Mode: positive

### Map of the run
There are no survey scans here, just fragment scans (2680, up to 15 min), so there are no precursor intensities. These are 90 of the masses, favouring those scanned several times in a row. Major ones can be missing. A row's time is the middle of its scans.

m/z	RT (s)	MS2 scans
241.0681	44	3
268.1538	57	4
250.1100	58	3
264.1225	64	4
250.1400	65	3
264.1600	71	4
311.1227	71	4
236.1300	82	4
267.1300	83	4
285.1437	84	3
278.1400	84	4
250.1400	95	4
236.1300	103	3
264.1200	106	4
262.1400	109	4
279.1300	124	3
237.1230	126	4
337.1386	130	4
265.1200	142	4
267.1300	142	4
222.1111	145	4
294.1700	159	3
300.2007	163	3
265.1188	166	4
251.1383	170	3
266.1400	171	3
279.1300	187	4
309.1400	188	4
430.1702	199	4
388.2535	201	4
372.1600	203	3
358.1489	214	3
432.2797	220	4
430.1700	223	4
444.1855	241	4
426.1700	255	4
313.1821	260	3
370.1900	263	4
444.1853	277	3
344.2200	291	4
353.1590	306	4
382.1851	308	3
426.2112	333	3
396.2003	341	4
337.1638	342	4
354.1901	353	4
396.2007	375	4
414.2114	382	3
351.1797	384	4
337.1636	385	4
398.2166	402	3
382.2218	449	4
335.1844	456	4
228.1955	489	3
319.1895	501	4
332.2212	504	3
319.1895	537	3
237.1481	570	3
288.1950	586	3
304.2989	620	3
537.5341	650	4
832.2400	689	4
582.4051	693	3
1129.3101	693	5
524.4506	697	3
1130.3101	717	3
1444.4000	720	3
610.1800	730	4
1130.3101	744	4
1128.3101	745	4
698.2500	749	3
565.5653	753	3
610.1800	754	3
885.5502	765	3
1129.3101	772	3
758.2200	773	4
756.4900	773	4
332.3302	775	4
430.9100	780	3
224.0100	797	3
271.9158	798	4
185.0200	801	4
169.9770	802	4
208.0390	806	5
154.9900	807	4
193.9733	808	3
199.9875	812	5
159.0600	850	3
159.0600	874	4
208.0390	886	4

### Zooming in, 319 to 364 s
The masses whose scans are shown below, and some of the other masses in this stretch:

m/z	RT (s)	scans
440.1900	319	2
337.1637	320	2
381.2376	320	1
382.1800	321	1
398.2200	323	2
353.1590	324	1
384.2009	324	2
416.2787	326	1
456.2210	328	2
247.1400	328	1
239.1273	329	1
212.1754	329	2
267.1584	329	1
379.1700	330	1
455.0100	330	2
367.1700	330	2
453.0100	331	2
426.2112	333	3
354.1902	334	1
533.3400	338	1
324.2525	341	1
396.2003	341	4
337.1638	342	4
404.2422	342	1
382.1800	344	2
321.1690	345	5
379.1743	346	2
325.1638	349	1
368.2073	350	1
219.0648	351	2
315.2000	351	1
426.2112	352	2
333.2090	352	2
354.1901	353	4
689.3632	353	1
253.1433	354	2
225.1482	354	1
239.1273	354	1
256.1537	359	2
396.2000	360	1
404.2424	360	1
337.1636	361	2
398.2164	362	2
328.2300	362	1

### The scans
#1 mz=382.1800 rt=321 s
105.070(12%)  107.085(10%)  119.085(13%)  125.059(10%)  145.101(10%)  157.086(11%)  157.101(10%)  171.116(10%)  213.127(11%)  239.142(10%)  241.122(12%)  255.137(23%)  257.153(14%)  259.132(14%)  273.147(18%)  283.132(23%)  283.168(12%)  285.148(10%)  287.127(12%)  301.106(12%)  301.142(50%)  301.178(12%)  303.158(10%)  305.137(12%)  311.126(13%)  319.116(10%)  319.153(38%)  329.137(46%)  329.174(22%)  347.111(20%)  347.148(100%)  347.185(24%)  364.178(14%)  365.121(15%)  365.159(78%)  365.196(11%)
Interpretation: Likely metal adduct ion.

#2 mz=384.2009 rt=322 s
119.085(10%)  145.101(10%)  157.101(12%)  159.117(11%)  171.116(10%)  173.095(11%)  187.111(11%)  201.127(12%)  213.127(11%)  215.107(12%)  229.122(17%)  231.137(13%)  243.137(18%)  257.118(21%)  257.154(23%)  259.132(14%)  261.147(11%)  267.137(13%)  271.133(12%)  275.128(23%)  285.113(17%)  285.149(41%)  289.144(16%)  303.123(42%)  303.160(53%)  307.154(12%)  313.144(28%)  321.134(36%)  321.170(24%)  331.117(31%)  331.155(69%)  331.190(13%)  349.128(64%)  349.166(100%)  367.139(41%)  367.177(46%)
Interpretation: The ion is C19H30NO7+. This scan alone may not settle the call.

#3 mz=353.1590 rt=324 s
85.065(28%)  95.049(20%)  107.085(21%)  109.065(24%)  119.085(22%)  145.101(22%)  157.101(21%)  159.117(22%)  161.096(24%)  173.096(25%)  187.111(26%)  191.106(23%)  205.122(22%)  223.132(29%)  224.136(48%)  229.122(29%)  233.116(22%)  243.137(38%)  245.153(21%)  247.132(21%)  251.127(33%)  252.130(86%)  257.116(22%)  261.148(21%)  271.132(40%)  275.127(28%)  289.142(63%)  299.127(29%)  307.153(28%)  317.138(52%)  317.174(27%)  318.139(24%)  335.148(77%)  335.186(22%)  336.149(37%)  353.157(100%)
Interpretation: C18H25O7+; most likely C18H24O7 as [M+H]+. No structure assigned.
Peak assignments:
  85.065 C5H9O+
  95.049 C6H7O+
  107.085 C8H11+
  109.065 C7H9O+
  119.085 C9H11+
  157.101 C12H13+ (loss of C6H12O7)
  159.117 C12H15+ (loss of C6H10O7)
  161.096 C11H13O+ (loss of C7H12O6)
  173.096 C12H13O+ (loss of C6H12O6)
  187.111 C13H15O+ (loss of C5H10O6)
  191.106 C12H15O2+ (loss of C6H10O5)
  205.122 C13H17O2+ (loss of C5H8O5)
  223.132 C13H19O3+ (loss of C5H6O4)
  229.122 C15H17O2+ (loss of C3H8O5)
  233.116 C14H17O3+ (loss of C4H8O4)
  243.137 C16H19O2+ (loss of C2H6O5)
  245.153 C16H21O2+ (loss of C2H4O5)
  247.132 C15H19O3+ (loss of C3H6O4)
  251.127 C14H19O4+ (loss of C4H6O3)
  257.116 C16H17O3+
  261.148 C16H21O3+ (loss of C2H4O4)
  271.132 C17H19O3+
  275.127 C16H19O4+ (loss of C2H6O3)
  289.142 C17H21O4+ (loss of CH2O2 + H2O)
  299.127 C18H19O4+ (loss of 3 H2O)
  307.153 C17H23O5+ (loss of CH2O2)
  317.138 C18H21O5+ (loss of 2 H2O)
  335.148 C18H23O6+ (loss of H2O)
  353.157 precursor

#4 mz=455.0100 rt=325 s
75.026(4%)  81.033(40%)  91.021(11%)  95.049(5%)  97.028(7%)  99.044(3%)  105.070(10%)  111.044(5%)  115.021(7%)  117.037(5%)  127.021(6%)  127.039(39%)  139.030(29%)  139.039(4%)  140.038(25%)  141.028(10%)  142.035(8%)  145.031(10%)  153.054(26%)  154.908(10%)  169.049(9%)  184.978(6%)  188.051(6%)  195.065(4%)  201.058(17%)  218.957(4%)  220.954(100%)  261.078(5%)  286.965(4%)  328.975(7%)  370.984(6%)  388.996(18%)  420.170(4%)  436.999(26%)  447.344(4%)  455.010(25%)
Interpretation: Precursor loses H2O to 436.999. Low-mass fragments fit 169.049 C8H9O4+, 153.054 C8H9O3+, 127.039 C6H7O3+, 111.044 C6H7O2+, 105.070 C8H9+, 97.028 C5H5O2+, 81.033 C5H5O+.

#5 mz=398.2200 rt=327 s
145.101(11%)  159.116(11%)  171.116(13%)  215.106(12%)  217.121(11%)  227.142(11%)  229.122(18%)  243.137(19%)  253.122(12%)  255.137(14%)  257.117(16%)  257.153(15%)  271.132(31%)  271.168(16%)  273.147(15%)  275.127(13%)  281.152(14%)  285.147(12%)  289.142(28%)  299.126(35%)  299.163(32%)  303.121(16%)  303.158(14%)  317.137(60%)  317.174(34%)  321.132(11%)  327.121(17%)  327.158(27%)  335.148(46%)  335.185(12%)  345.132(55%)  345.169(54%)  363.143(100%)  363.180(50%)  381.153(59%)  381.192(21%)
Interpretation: Low-mass fragments fit 171.116 C13H15+, 159.116 C12H15+.

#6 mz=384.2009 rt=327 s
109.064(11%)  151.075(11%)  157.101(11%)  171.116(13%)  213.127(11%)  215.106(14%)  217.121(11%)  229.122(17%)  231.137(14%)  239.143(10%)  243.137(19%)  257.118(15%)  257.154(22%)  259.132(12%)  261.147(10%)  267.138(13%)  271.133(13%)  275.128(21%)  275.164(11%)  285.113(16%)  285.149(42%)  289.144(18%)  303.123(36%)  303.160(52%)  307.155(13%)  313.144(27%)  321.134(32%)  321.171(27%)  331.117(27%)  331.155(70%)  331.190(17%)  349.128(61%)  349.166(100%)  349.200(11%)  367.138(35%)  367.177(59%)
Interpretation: The ion is C19H30NO7+. This scan alone may not settle the call.

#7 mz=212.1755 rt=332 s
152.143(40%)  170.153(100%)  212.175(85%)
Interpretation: C11H22N3O+; most likely C11H21N3O as [M+H]+. No structure assigned.
Peak assignments:
  152.143 C10H18N+ (loss of CH4N2O)
  170.153 C10H20NO+ (loss of CH2N2)
  212.175 precursor

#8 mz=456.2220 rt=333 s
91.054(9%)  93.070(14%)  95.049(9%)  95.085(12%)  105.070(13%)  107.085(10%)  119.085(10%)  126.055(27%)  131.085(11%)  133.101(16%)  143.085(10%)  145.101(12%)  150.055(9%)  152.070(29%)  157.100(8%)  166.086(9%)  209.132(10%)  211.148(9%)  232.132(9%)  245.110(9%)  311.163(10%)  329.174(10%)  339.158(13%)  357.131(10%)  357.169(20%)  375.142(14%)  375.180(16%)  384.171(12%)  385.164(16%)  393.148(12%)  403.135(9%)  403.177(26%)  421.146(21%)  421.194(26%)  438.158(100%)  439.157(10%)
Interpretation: The ion is C22H34NO9+.
Peak assignments:
  91.054 C7H7+
  93.070 C7H9+
  95.049 C6H7O+
  95.085 C7H11+
  105.070 C8H9+
  107.085 C8H11+
  119.085 C9H11+
  131.085 C10H11+
  143.085 C11H11+
  150.055 C8H8NO2+
  152.070 C8H10NO2+
  157.100 C12H13+
  166.086 C9H12NO2+
  209.132 C16H17+
  211.148 C16H19+
  232.132 C14H18NO2+
  311.163 C20H23O3+
  329.174 C20H25O4+
  339.158 C21H23O4+
  357.131 C20H21O6+
  357.169 C21H25O5+
  375.142 C20H23O7+
  375.180 C21H27O6+
  385.164 C22H25O6+

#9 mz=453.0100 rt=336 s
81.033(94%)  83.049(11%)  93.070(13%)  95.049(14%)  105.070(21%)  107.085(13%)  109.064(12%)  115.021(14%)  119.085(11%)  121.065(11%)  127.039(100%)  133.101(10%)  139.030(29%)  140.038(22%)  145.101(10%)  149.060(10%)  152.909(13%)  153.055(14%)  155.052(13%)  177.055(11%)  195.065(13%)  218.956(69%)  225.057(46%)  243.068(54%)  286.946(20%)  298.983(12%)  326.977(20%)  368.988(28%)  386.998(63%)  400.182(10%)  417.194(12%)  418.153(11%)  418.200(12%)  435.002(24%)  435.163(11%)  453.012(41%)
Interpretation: Low-mass fragments fit 153.055 C8H9O3+, 127.039 C6H7O3+, 121.065 C8H9O+, 119.085 C9H11+, 109.064 C7H9O+, 107.085 C8H11+, 105.070 C8H9+, 95.049 C6H7O+, 93.070 C7H9+, 83.049 C5H7O+, 81.033 C5H5O+. Tentative formulas, best first: C12H14N4O11PS+, score 0.13.

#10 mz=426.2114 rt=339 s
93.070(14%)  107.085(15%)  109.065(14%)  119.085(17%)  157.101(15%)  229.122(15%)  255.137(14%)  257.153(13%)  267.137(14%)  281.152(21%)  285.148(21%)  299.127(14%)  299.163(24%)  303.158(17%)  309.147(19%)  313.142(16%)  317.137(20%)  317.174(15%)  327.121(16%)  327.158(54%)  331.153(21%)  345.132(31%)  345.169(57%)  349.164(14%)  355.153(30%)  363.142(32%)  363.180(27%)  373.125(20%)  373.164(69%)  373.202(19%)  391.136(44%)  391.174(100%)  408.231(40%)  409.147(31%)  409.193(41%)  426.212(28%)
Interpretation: C21H32NO8+; most likely C21H28O8 as [M+NH4]+. No structure assigned.
Peak assignments:
  93.070 C7H9+
  107.085 C8H11+
  109.065 C7H9O+
  119.085 C9H11+
  157.101 C12H13+
  229.122 C15H17O2+ (loss of C6H15NO6)
  257.153 C17H21O2+ (loss of C4H11NO6)
  267.137 C18H19O2+
  281.152 C19H21O2+
  285.148 C18H21O3+
  299.127 C18H19O4+
  299.163 C19H23O3+
  303.158 C18H23O4+ (loss of C3H9NO4)
  309.147 C20H21O3+
  313.142 C19H21O4+
  317.137 C18H21O5+
  317.174 C19H25O4+ (loss of C2H7NO4)
  327.121 C19H19O5+
  327.158 C20H23O4+
  331.153 C19H23O5+
  345.132 C19H21O6+
  345.169 C20H25O5+
  349.164 C19H25O6+ (loss of C2H7NO2)
  355.153 C21H23O5+
  363.142 C19H23O7+
  363.180 C20H27O6+ (loss of CH5NO2)
  373.164 C21H25O6+ (loss of 2 H2O + NH3)
  391.174 C21H27O7+ (loss of H2O + NH3)
  426.212 precursor

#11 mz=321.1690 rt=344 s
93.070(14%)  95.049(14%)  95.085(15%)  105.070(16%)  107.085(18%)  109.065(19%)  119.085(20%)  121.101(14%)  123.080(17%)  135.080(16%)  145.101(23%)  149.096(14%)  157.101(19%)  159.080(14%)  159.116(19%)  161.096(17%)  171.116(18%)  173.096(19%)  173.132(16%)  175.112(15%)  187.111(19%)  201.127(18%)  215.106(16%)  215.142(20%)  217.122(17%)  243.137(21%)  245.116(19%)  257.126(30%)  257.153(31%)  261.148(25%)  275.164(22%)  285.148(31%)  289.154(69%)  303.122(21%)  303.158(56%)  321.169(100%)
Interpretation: C18H25O5+; most likely C18H24O5 as [M+H]+. No structure assigned.
Peak assignments:
  93.070 C7H9+
  95.049 C6H7O+
  95.085 C7H11+
  105.070 C8H9+
  107.085 C8H11+
  109.065 C7H9O+
  119.085 C9H11+
  123.080 C8H11O+ (loss of C10H14O4)
  135.080 C9H11O+ (loss of C9H14O4)
  149.096 C10H13O+ (loss of C8H12O4)
  157.101 C12H13+ (loss of C6H12O5)
  159.080 C11H11O+ (loss of C7H14O4)
  159.116 C12H15+ (loss of C6H10O5)
  161.096 C11H13O+ (loss of C7H12O4)
  171.116 C13H15+ (loss of C5H10O5)
  173.096 C12H13O+ (loss of C6H12O4)
  173.132 C13H17+ (loss of C5H8O5)
  175.112 C12H15O+ (loss of C6H10O4)
  187.111 C13H15O+ (loss of C5H10O4)
  201.127 C14H17O+ (loss of C4H8O4)
  215.106 C14H15O2+ (loss of C4H10O3)
  215.142 C15H19O+ (loss of C3H6O4)
  217.122 C14H17O2+ (loss of C4H8O3)
  243.137 C16H19O2+ (loss of C2H6O3)
  245.116 C15H17O3+ (loss of C3H8O2)
  257.153 C17H21O2+ (loss of CH2O2 + H2O)
  261.148 C16H21O3+ (loss of C2H4O2)
  275.164 C17H23O3+ (loss of CH2O2)
  285.148 C18H21O3+ (loss of 2 H2O)
  303.158 C18H23O4+ (loss of H2O)
  321.169 precursor

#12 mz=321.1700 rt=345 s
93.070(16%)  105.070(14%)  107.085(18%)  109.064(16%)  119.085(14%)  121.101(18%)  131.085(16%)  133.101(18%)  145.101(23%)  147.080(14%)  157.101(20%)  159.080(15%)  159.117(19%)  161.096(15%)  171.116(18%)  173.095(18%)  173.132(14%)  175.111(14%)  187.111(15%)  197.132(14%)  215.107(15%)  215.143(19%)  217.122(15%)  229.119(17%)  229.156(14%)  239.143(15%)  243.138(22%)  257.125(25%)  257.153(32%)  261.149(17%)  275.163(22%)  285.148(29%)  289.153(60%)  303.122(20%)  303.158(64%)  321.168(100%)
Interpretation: C18H25O5+; most likely C18H24O5 as [M+H]+. No structure assigned.
Peak assignments:
  93.070 C7H9+
  105.070 C8H9+
  107.085 C8H11+
  109.064 C7H9O+
  119.085 C9H11+
  131.085 C10H11+ (loss of C8H14O5)
  147.080 C10H11O+ (loss of C8H14O4)
  157.101 C12H13+ (loss of C6H12O5)
  159.080 C11H11O+ (loss of C7H14O4)
  159.117 C12H15+ (loss of C6H10O5)
  161.096 C11H13O+ (loss of C7H12O4)
  171.116 C13H15+ (loss of C5H10O5)
  173.095 C12H13O+ (loss of C6H12O4)
  173.132 C13H17+ (loss of C5H8O5)
  175.111 C12H15O+ (loss of C6H10O4)
  187.111 C13H15O+ (loss of C5H10O4)
  197.132 C15H17+ (loss of C3H8O5)
  215.107 C14H15O2+ (loss of C4H10O3)
  215.143 C15H19O+ (loss of C3H6O4)
  217.122 C14H17O2+ (loss of C4H8O3)
  239.143 C17H19O+
  243.138 C16H19O2+ (loss of C2H6O3)
  257.153 C17H21O2+ (loss of CH2O2 + H2O)
  275.163 C17H23O3+ (loss of CH2O2)
  285.148 C18H21O3+ (loss of 2 H2O)
  303.158 C18H23O4+ (loss of H2O)
  321.168 precursor

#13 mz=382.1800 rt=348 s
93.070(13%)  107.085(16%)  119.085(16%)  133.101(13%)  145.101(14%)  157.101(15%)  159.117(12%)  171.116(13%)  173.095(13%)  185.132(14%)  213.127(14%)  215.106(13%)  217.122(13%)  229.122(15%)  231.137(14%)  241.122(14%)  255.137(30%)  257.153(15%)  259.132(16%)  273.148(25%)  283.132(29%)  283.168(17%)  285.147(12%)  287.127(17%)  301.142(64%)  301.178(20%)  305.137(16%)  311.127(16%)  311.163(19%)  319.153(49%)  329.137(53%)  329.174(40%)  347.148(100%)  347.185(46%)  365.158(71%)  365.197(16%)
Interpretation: Likely metal adduct ion.

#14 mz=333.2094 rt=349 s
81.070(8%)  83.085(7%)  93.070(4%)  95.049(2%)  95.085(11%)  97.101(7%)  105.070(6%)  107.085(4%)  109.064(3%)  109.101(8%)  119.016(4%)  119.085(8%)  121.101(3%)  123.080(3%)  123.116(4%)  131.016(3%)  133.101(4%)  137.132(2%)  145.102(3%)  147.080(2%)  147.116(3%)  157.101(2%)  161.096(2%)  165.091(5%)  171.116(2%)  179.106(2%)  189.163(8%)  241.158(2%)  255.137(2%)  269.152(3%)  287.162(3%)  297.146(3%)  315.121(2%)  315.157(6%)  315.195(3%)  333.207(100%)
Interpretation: Tentative formulas, best first: C17H33O4S+, score 0.69. If right, neutral C17H32O4S, [M+H]+. Assuming C17H33O4S+: peaks explained: 189.163 C14H21+, 179.106 C11H15O2+, 171.116 C13H15+, 165.091 C10H13O2+, 161.096 C11H13O+, 157.101 C12H13+, 147.116 C11H15+, 147.080 C10H11O+, 137.132 C10H17+, 131.016 C5H7O2S+, 123.116 C9H15+, 123.080 C8H11O+, 119.085 C9H11+, 119.016 C4H7O2S+, 109.101 C8H13+, 109.064 C7H9O+, 107.085 C8H11+, 105.070 C8H9+, 97.101 C7H13+, 95.085 C7H11+, 95.049 C6H7O+, 93.070 C7H9+, 83.085 C6H11+, 81.070 C6H9+.

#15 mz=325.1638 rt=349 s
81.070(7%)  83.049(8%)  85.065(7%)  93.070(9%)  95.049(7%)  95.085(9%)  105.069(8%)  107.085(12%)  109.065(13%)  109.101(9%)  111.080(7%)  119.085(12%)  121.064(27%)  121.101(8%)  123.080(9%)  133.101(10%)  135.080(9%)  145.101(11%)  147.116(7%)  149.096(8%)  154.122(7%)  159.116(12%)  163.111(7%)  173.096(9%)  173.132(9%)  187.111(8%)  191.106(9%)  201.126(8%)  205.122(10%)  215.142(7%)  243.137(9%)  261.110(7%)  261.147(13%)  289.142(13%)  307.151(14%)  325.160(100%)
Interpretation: Precursor loses 2 H2O to 289.142, CH2O2 + H2O to 261.147, C6H10O5 to 163.111. Low-mass fragments fit 173.132 C13H17+, 163.111 C11H15O+, 159.116 C12H15+, 154.122 C9H16NO+, 149.096 C10H13O+, 147.116 C11H15+, 135.080 C9H11O+, 123.080 C8H11O+, 121.064 C8H9O+, 119.085 C9H11+, 111.080 C7H11O+, 109.101 C8H13+, 109.065 C7H9O+, 107.085 C8H11+, 105.069 C8H9+, 95.085 C7H11+, 95.049 C6H7O+, 93.070 C7H9+, 85.065 C5H9O+, 83.049 C5H7O+, 81.070 C6H9+.

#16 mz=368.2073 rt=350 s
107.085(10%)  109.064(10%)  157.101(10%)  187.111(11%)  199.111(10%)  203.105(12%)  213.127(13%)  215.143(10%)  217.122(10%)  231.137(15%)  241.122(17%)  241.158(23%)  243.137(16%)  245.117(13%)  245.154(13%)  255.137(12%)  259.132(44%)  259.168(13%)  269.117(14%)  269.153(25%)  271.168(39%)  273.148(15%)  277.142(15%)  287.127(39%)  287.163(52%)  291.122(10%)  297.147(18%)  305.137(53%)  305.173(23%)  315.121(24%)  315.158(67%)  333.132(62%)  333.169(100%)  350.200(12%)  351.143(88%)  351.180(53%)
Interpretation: C19H30NO6+; most likely C19H26O6 as [M+NH4]+. No structure assigned. This scan alone may not settle the call.
Peak assignments:
  107.085 C8H11+
  109.064 C7H9O+
  157.101 C12H13+
  187.111 C13H15O+ (loss of C6H15NO5)
  199.111 C14H15O+
  203.105 C13H15O2+ (loss of C6H15NO4)
  215.143 C15H19O+ (loss of C4H11NO5)
  217.122 C14H17O2+ (loss of C5H13NO4)
  231.137 C15H19O2+ (loss of C4H11NO4)
  241.122 C16H17O2+
  241.158 C17H21O+
  243.137 C16H19O2+
  245.154 C16H21O2+ (loss of C3H9NO4)
  255.137 C17H19O2+
  259.132 C16H19O3+
  259.168 C17H23O2+ (loss of C2H7NO4)
  269.117 C17H17O3+
  269.153 C18H21O2+
  271.168 C18H23O2+
  273.148 C17H21O3+
  277.142 C16H21O4+ (loss of C3H9NO2)
  287.127 C17H19O4+
  287.163 C18H23O3+
  291.122 C16H19O5+
  297.147 C19H21O3+
  305.137 C17H21O5+
  305.173 C18H25O4+ (loss of CH5NO2)
  315.158 C19H23O4+ (loss of 2 H2O + NH3)
  333.169 C19H25O5+ (loss of H2O + NH3)
  351.180 C19H27O6+ (loss of NH3)

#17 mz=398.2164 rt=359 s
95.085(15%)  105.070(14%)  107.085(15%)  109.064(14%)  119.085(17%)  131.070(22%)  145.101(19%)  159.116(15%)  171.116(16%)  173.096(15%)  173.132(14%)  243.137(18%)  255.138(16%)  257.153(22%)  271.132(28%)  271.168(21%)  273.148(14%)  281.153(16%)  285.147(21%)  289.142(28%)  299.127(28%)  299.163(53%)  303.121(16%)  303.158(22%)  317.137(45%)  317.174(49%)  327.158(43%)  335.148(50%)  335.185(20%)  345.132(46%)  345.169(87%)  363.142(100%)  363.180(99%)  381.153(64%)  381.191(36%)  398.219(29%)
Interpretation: C20H32NO7+; most likely C20H28O7 as [M+NH4]+. No structure assigned.
Peak assignments:
  95.085 C7H11+
  105.070 C8H9+
  107.085 C8H11+
  109.064 C7H9O+
  119.085 C9H11+
  131.070 C6H11O3+
  159.116 C12H15+
  171.116 C13H15+
  173.096 C12H13O+
  173.132 C13H17+
  255.138 C17H19O2+
  257.153 C17H21O2+
  271.132 C17H19O3+
  271.168 C18H23O2+
  273.148 C17H21O3+
  281.153 C19H21O2+
  285.147 C18H21O3+
  289.142 C17H21O4+
  299.127 C18H19O4+
  299.163 C19H23O3+
  303.121 C17H19O5+
  303.158 C18H23O4+
  317.137 C18H21O5+
  317.174 C19H25O4+
  327.158 C20H23O4+
  335.148 C18H23O6+
  335.185 C19H27O5+ (loss of CH5NO2)
  345.169 C20H25O5+ (loss of 2 H2O + NH3)
  363.180 C20H27O6+ (loss of H2O + NH3)
  381.191 C20H29O7+ (loss of NH3)
  398.219 precursor

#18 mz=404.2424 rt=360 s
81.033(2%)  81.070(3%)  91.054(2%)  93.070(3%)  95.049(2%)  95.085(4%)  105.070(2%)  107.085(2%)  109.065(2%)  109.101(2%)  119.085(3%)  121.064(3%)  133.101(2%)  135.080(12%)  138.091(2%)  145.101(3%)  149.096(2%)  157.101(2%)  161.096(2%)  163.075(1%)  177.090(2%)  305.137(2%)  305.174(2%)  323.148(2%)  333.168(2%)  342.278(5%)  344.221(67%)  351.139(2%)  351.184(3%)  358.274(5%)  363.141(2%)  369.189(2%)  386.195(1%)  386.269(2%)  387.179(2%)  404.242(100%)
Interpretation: C23H34NO5+; most likely C23H33NO5 as [M+H]+. No structure assigned.
Peak assignments:
  93.070 C7H9+
  95.085 C7H11+
  119.085 C9H11+
  135.080 C9H11O+
  344.221 C21H30NO3+ (loss of C2H4O2)
  404.242 precursor

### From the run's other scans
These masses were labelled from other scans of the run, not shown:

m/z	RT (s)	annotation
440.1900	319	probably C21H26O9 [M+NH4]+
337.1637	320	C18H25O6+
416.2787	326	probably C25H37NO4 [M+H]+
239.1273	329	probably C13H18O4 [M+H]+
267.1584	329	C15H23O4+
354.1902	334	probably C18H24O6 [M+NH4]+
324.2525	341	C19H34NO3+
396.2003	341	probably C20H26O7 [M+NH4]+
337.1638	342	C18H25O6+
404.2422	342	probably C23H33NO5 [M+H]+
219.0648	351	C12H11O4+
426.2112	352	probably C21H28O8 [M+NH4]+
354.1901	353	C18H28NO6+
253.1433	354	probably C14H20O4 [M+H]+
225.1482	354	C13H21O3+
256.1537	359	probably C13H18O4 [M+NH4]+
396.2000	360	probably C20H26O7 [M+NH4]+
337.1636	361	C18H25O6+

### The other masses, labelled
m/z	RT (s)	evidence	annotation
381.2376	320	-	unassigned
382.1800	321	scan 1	probably a metal adduct ion
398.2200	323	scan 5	unassigned
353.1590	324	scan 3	probably C18H24O7 [M+H]+
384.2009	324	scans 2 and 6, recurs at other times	probably C19H30NO7+ (perhaps background, or a peak's tail)
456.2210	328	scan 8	C22H34NO9+
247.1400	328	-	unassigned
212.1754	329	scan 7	probably C11H21N3O [M+H]+
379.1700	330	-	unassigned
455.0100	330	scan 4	unassigned
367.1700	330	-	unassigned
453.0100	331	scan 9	unassigned
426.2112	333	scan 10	probably C21H28O8 [M+NH4]+
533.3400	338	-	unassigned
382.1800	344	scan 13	probably a metal adduct ion
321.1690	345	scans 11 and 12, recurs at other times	probably C18H24O5 [M+H]+ (perhaps background, or a peak's tail)
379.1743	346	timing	probably [M+H]+ of the molecule that gives 396.2003 (C20H26O7)
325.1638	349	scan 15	unassigned
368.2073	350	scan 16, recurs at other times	probably C19H26O6 [M+NH4]+ (perhaps background, or a peak's tail)
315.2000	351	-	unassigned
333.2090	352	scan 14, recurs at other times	unassigned (perhaps background, or a peak's tail)
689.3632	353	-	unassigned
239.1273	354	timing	probably [M+H]+ of the molecule that gives 256.1537 (C13H18O4)
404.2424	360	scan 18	probably C23H33NO5 [M+H]+
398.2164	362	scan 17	probably C20H28O7 [M+NH4]+
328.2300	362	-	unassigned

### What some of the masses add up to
- At 341 s, 2 masses probably come from one molecule, C20H26O7: 396.2003 [M+NH4]+ and 379.1743 [M+H]+.
- At 359 s, 2 masses probably come from one molecule, C13H18O4: 256.1537 [M+NH4]+ and 239.1273 [M+H]+.